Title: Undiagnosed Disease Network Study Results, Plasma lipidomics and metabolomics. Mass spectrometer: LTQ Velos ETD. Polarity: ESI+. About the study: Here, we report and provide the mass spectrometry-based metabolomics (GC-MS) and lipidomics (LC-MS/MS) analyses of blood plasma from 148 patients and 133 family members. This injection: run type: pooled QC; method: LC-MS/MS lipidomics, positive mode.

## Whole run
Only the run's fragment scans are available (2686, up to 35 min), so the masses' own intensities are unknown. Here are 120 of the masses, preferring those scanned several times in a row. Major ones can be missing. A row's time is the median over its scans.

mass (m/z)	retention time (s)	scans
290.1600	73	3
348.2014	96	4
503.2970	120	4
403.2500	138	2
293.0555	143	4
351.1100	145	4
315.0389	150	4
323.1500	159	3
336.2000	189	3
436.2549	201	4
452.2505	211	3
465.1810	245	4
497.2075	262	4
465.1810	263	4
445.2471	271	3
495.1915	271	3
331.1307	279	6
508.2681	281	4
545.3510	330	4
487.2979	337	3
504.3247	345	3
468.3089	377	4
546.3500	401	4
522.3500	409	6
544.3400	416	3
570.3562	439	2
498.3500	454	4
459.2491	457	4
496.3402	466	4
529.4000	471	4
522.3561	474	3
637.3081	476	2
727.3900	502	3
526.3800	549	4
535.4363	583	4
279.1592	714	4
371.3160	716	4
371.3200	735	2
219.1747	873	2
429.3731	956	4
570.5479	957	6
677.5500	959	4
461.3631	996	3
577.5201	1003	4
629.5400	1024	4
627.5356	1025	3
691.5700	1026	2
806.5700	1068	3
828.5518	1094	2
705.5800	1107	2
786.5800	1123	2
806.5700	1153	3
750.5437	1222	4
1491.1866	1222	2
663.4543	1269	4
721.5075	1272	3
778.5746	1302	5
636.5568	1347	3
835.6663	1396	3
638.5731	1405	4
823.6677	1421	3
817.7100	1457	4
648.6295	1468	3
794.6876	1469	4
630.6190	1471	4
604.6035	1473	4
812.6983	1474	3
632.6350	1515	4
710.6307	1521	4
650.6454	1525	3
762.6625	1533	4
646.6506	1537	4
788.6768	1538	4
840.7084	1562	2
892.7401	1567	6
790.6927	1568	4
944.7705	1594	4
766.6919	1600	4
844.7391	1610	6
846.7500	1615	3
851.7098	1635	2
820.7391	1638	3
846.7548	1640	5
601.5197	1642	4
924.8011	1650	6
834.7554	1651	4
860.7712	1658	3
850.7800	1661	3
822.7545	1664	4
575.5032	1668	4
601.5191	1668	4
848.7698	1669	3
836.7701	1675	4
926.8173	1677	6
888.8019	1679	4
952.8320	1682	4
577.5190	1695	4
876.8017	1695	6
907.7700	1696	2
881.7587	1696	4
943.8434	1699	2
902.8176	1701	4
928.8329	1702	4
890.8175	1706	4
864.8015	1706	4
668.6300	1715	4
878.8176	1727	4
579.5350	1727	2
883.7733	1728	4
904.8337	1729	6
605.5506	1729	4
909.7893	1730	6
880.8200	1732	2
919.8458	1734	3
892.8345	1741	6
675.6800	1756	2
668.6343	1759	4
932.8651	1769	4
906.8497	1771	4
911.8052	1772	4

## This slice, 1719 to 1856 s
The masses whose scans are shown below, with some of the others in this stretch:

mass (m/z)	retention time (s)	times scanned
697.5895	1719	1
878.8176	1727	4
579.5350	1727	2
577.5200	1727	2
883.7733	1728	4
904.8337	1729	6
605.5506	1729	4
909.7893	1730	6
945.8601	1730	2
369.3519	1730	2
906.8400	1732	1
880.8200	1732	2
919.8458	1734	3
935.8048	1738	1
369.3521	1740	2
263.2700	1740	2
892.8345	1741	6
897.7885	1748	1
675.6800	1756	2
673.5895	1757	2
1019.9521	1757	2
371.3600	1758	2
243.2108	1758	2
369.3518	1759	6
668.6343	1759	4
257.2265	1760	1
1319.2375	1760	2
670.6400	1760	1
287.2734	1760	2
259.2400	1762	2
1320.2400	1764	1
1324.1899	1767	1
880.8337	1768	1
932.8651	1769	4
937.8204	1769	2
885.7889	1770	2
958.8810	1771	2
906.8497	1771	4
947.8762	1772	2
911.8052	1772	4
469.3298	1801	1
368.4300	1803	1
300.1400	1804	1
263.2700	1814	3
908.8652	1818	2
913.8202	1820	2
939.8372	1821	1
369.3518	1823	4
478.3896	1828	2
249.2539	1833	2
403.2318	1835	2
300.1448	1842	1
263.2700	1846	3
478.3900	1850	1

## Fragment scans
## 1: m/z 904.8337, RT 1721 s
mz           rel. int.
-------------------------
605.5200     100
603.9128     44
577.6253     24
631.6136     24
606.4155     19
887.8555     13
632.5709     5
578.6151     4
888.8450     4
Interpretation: Best ion formula, uncertain: C57H110NO6+.

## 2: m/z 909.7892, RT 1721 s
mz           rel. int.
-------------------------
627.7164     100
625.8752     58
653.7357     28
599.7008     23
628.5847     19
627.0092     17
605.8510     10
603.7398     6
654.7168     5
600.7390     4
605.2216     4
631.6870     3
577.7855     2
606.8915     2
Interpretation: Ion formula C57H106NaO6+; adduct and structure open. This scan alone may not settle the call.

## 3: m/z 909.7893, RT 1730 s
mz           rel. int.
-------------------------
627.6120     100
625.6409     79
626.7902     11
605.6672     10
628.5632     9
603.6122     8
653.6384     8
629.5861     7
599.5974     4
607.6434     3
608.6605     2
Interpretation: Ion formula C57H106NaO6+; adduct and structure open. This scan alone may not settle the call.

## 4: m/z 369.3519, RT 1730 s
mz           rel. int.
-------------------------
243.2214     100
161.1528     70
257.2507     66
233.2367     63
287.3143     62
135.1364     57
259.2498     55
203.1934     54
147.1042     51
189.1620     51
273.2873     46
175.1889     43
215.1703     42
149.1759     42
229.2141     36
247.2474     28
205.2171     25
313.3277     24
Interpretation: Best ion formula, uncertain: C27H45+. This scan alone may not settle the call. Much of the strong signal is not assigned to this ion.

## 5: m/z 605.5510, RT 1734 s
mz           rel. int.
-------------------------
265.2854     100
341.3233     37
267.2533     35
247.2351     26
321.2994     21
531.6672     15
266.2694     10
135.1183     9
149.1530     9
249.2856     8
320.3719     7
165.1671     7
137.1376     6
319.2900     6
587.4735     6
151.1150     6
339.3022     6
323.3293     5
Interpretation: Best ion formula, uncertain: C39H73O4+.

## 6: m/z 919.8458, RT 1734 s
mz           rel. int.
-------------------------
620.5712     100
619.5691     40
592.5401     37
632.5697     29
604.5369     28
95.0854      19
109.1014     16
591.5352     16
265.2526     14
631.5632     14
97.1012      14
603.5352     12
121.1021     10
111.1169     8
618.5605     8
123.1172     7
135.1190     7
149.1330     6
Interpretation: Best ion formula, uncertain: C57H111N2O6+. Another ion of the same compound would help confirm this.
Peak formulas, by exact mass: 631.5632 C36H75N2O6+ | 619.5691 C40H75O4+ | 603.5352 C39H71O4+ | 591.5352 C38H71O4+ | 265.2526 C18H33O+ | 149.1330 C11H17+ | 123.1172 C9H15+ | 121.1021 C9H13+ | 111.1169 C8H15+ | 109.1014 C8H13+ | 97.1012 C7H13+ | 95.0854 C7H11+

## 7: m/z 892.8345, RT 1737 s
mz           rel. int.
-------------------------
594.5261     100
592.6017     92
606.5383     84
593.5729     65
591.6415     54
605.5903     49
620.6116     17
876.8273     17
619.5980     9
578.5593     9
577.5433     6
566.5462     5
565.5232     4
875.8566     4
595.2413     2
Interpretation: Best ion formula, uncertain: C56H110NO6+.

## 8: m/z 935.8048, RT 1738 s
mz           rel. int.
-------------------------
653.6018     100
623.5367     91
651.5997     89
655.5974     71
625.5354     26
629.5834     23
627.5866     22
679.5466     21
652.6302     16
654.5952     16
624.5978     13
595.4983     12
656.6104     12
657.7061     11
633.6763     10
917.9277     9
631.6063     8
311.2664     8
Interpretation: Ion formula C59H108NaO6+; adduct and structure open. This scan alone may not settle the call.

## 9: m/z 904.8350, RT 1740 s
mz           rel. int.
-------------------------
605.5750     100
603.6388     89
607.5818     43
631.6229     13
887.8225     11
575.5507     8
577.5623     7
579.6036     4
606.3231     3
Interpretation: Best ion formula, uncertain: C57H110NO6+. This scan alone may not settle the call.

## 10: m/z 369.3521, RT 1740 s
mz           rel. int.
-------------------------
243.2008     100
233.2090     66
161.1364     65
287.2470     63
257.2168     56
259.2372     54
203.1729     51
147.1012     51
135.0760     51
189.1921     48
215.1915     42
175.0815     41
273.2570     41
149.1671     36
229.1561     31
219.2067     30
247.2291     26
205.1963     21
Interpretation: Best ion formula, uncertain: C27H45+. This scan alone may not settle the call. Much of the strong signal is not assigned to this ion.

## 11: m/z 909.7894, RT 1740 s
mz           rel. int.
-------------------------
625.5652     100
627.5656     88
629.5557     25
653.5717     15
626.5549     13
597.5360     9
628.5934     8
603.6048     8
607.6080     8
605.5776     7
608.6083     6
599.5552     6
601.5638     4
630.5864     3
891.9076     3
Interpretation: Ion formula C57H106NaO6+; adduct and structure open. This scan alone may not settle the call.

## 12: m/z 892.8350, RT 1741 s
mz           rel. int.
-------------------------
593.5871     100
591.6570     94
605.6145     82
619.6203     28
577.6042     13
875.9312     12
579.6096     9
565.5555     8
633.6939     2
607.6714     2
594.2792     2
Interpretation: Best ion formula, uncertain: C56H110NO6+.
Peak formulas, by exact mass: 593.5871 C39H77O3+ | 579.6096 C39H79O2+ | 565.5555 C37H73O3+

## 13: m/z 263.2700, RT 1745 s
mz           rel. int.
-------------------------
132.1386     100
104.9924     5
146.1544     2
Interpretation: Best ion formula, uncertain: C14H35N2O2+.
Peak formulas, by exact mass: 132.1386 C7H18NO+

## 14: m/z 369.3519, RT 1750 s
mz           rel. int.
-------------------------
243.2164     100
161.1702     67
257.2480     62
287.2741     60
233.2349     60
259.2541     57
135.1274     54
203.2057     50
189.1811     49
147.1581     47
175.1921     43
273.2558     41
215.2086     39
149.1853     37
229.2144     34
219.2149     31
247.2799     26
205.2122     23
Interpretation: Best ion formula, uncertain: C27H45+. This scan alone may not settle the call. Much of the strong signal is not assigned to this ion.

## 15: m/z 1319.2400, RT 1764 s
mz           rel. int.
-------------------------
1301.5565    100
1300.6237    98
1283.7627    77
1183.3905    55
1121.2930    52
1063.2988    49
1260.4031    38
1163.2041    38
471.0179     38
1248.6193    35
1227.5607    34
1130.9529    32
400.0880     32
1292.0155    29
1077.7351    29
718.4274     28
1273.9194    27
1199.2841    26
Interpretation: Best ion formula, uncertain: C90H160NO4+. Another ion of the same compound would help confirm this.

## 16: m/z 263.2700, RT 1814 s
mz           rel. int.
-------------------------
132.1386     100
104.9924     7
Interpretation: Best ion formula, uncertain: C14H35N2O2+.
Peak formulas, by exact mass: 132.1386 C7H18NO+

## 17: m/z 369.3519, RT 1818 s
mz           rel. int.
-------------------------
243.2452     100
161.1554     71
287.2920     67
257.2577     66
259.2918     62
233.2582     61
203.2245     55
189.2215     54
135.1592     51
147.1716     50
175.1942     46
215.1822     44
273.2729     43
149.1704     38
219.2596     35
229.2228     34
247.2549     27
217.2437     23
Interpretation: Ion formula C27H45+; adduct and structure open. This scan alone may not settle the call. Much of the strong signal is not assigned to this ion.

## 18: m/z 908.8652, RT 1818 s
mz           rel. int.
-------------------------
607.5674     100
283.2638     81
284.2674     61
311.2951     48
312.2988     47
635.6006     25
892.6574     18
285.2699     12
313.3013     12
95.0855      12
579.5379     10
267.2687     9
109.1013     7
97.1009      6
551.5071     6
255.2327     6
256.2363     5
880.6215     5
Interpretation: triacylglycerol; TG 54:0; C57H110O6; [M+NH4]+. Sum composition; the individual chains are not resolved.
Peak formulas, by exact mass: 635.6006 C41H79O4+ | 607.5674 C39H75O4+ | 579.5379 C37H71O4+ | 551.5071 C35H67O4+ | 311.2951 C20H39O2+ | 283.2638 C18H35O2+ | 267.2687 C18H35O+ | 255.2327 C16H31O2+ | 109.1013 C8H13+ | 97.1009 C7H13+ | 95.0855 C7H11+

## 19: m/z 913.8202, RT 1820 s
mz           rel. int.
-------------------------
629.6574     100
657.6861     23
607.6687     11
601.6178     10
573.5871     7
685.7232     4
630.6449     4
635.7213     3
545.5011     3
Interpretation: Elutes with scan 18, and the two masses fit one molecule, C57H110O6, as [M+NH4]+ there and [M+Na]+ here. That would make the ion C57H110NaO6+.
Peak formulas, by exact mass: 629.6574 C42H86NaO+

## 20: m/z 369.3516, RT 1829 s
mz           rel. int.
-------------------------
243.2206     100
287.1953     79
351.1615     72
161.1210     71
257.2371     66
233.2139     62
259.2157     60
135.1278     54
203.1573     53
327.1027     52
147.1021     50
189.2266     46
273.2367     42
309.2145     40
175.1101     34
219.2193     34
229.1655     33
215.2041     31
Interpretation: Ion formula C27H45+; adduct and structure open. This scan alone may not settle the call.

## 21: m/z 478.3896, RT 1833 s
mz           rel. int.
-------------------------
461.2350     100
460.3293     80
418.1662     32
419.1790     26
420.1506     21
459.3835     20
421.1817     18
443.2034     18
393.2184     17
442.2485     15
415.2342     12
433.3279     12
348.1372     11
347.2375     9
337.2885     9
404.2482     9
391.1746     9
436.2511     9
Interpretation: Best ion formula, uncertain: C29H52NO4+. This scan alone may not settle the call. Much of the strong signal is not assigned to this ion.

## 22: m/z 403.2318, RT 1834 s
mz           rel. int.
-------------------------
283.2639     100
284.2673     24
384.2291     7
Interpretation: Best ion formula, uncertain: C20H35O8+. This scan alone may not settle the call.

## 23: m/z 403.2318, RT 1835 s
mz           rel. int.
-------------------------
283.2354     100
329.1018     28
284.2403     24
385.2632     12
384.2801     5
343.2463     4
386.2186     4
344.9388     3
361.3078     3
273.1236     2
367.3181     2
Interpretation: Best ion formula, uncertain: C20H35O8+. This scan alone may not settle the call. Much of the strong signal is not assigned to this ion.

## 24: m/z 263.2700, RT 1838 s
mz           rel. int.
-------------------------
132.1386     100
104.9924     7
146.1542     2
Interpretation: Best ion formula, uncertain: C14H35N2O2+.
Peak formulas, by exact mass: 132.1386 C7H18NO+

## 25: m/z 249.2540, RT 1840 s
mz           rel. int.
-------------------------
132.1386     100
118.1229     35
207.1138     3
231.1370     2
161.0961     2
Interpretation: Fragments with one fitting formula: 132.1386 C7H18NO+, 118.1229 C6H16NO+. No formula scored well. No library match.

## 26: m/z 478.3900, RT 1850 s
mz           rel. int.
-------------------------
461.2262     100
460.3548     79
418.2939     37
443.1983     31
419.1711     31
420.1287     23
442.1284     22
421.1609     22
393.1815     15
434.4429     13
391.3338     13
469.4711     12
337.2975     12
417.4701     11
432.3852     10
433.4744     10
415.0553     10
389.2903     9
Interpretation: Best ion formula, uncertain: C29H52NO4+. This scan alone may not settle the call.

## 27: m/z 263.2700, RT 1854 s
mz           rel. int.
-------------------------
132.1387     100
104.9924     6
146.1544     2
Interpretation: Best ion formula, uncertain: C14H35N2O2+.
Peak formulas, by exact mass: 132.1387 C7H18NO+

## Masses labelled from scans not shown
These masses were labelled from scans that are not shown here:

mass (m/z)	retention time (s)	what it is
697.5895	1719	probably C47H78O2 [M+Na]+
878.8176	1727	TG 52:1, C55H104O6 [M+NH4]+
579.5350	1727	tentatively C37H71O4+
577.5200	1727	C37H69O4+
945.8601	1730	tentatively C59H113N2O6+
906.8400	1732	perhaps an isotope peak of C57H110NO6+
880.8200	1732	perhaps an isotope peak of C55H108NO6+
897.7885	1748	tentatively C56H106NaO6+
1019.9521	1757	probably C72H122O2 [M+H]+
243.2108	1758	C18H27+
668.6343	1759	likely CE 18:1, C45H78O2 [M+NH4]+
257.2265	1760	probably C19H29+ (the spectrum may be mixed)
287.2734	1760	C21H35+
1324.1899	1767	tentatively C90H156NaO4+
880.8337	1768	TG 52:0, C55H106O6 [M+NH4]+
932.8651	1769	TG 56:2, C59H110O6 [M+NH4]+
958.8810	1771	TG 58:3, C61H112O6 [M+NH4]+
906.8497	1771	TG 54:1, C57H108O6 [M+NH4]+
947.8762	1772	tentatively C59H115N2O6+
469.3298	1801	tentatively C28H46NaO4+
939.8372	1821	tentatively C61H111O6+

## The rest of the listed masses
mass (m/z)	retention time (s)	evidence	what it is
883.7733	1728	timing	probably [M+Na]+ of the molecule that gives 878.8176 (TG 52:1)
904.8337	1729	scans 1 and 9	tentatively C57H110NO6+
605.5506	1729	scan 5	tentatively C39H73O4+
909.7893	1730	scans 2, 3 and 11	probably C57H106NaO6+
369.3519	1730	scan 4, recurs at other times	tentatively C27H45+ (the spectrum may be mixed) (perhaps background, or a peak's tail)
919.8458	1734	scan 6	tentatively C57H111N2O6+
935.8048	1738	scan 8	probably C59H108NaO6+
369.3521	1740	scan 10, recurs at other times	tentatively C27H45+ (the spectrum may be mixed) (perhaps background, or a peak's tail)
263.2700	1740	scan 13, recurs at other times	tentatively C14H35N2O2+ (perhaps background, or a peak's tail)
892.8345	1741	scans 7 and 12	tentatively C56H110NO6+
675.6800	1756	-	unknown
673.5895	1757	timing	probably [M+Na]+ of the molecule that gives 668.6343 (likely CE 18:1)
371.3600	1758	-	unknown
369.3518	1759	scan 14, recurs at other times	tentatively C27H45+ (the spectrum may be mixed) (perhaps background, or a peak's tail)
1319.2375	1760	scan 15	tentatively C90H160NO4+
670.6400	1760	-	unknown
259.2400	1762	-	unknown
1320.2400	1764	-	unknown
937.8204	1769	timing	probably [M+Na]+ of the molecule that gives 932.8651 (TG 56:2)
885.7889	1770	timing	probably [M+Na]+ of the molecule that gives 880.8337 (TG 52:0)
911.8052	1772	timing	probably [M+Na]+ of the molecule that gives 906.8497 (TG 54:1)
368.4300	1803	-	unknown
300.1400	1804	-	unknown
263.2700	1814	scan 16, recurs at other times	tentatively C14H35N2O2+ (perhaps background, or a peak's tail)
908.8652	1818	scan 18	TG 54:0, C57H110O6 [M+NH4]+
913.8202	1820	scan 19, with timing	probably [M+Na]+ of the molecule that gives 908.8652 (TG 54:0)
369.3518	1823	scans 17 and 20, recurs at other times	probably C27H45+ (the spectrum may be mixed) (perhaps background, or a peak's tail)
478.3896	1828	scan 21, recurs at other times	tentatively C29H52NO4+ (the spectrum may be mixed) (perhaps background, or a peak's tail)
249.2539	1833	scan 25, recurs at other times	unknown (perhaps background, or a peak's tail)
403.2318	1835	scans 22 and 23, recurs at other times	tentatively C20H35O8+ (perhaps background, or a peak's tail)
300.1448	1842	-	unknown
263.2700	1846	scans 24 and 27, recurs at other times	tentatively C14H35N2O2+ (perhaps background, or a peak's tail)
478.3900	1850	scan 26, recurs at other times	tentatively C29H52NO4+ (perhaps background, or a peak's tail)

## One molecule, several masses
- At 1727 s, 2 masses probably come from one molecule, TG 52:1 (C55H104O6): 878.8176 [M+NH4]+ and 883.7733 [M+Na]+.
- At 1759 s, 2 masses probably come from one molecule, likely CE 18:1 (C45H78O2): 668.6343 [M+NH4]+ and 673.5895 [M+Na]+.
- At 1768 s, 2 masses probably come from one molecule, TG 52:0 (C55H106O6): 880.8337 [M+NH4]+ and 885.7889 [M+Na]+.
- At 1769 s, 2 masses probably come from one molecule, TG 56:2 (C59H110O6): 932.8651 [M+NH4]+ and 937.8204 [M+Na]+.
- At 1771 s, 2 masses probably come from one molecule, TG 54:1 (C57H108O6): 906.8497 [M+NH4]+ and 911.8052 [M+Na]+.
- At 1818 s, 2 masses probably come from one molecule, TG 54:0 (C57H110O6): 908.8652 [M+NH4]+ and 913.8202 [M+Na]+.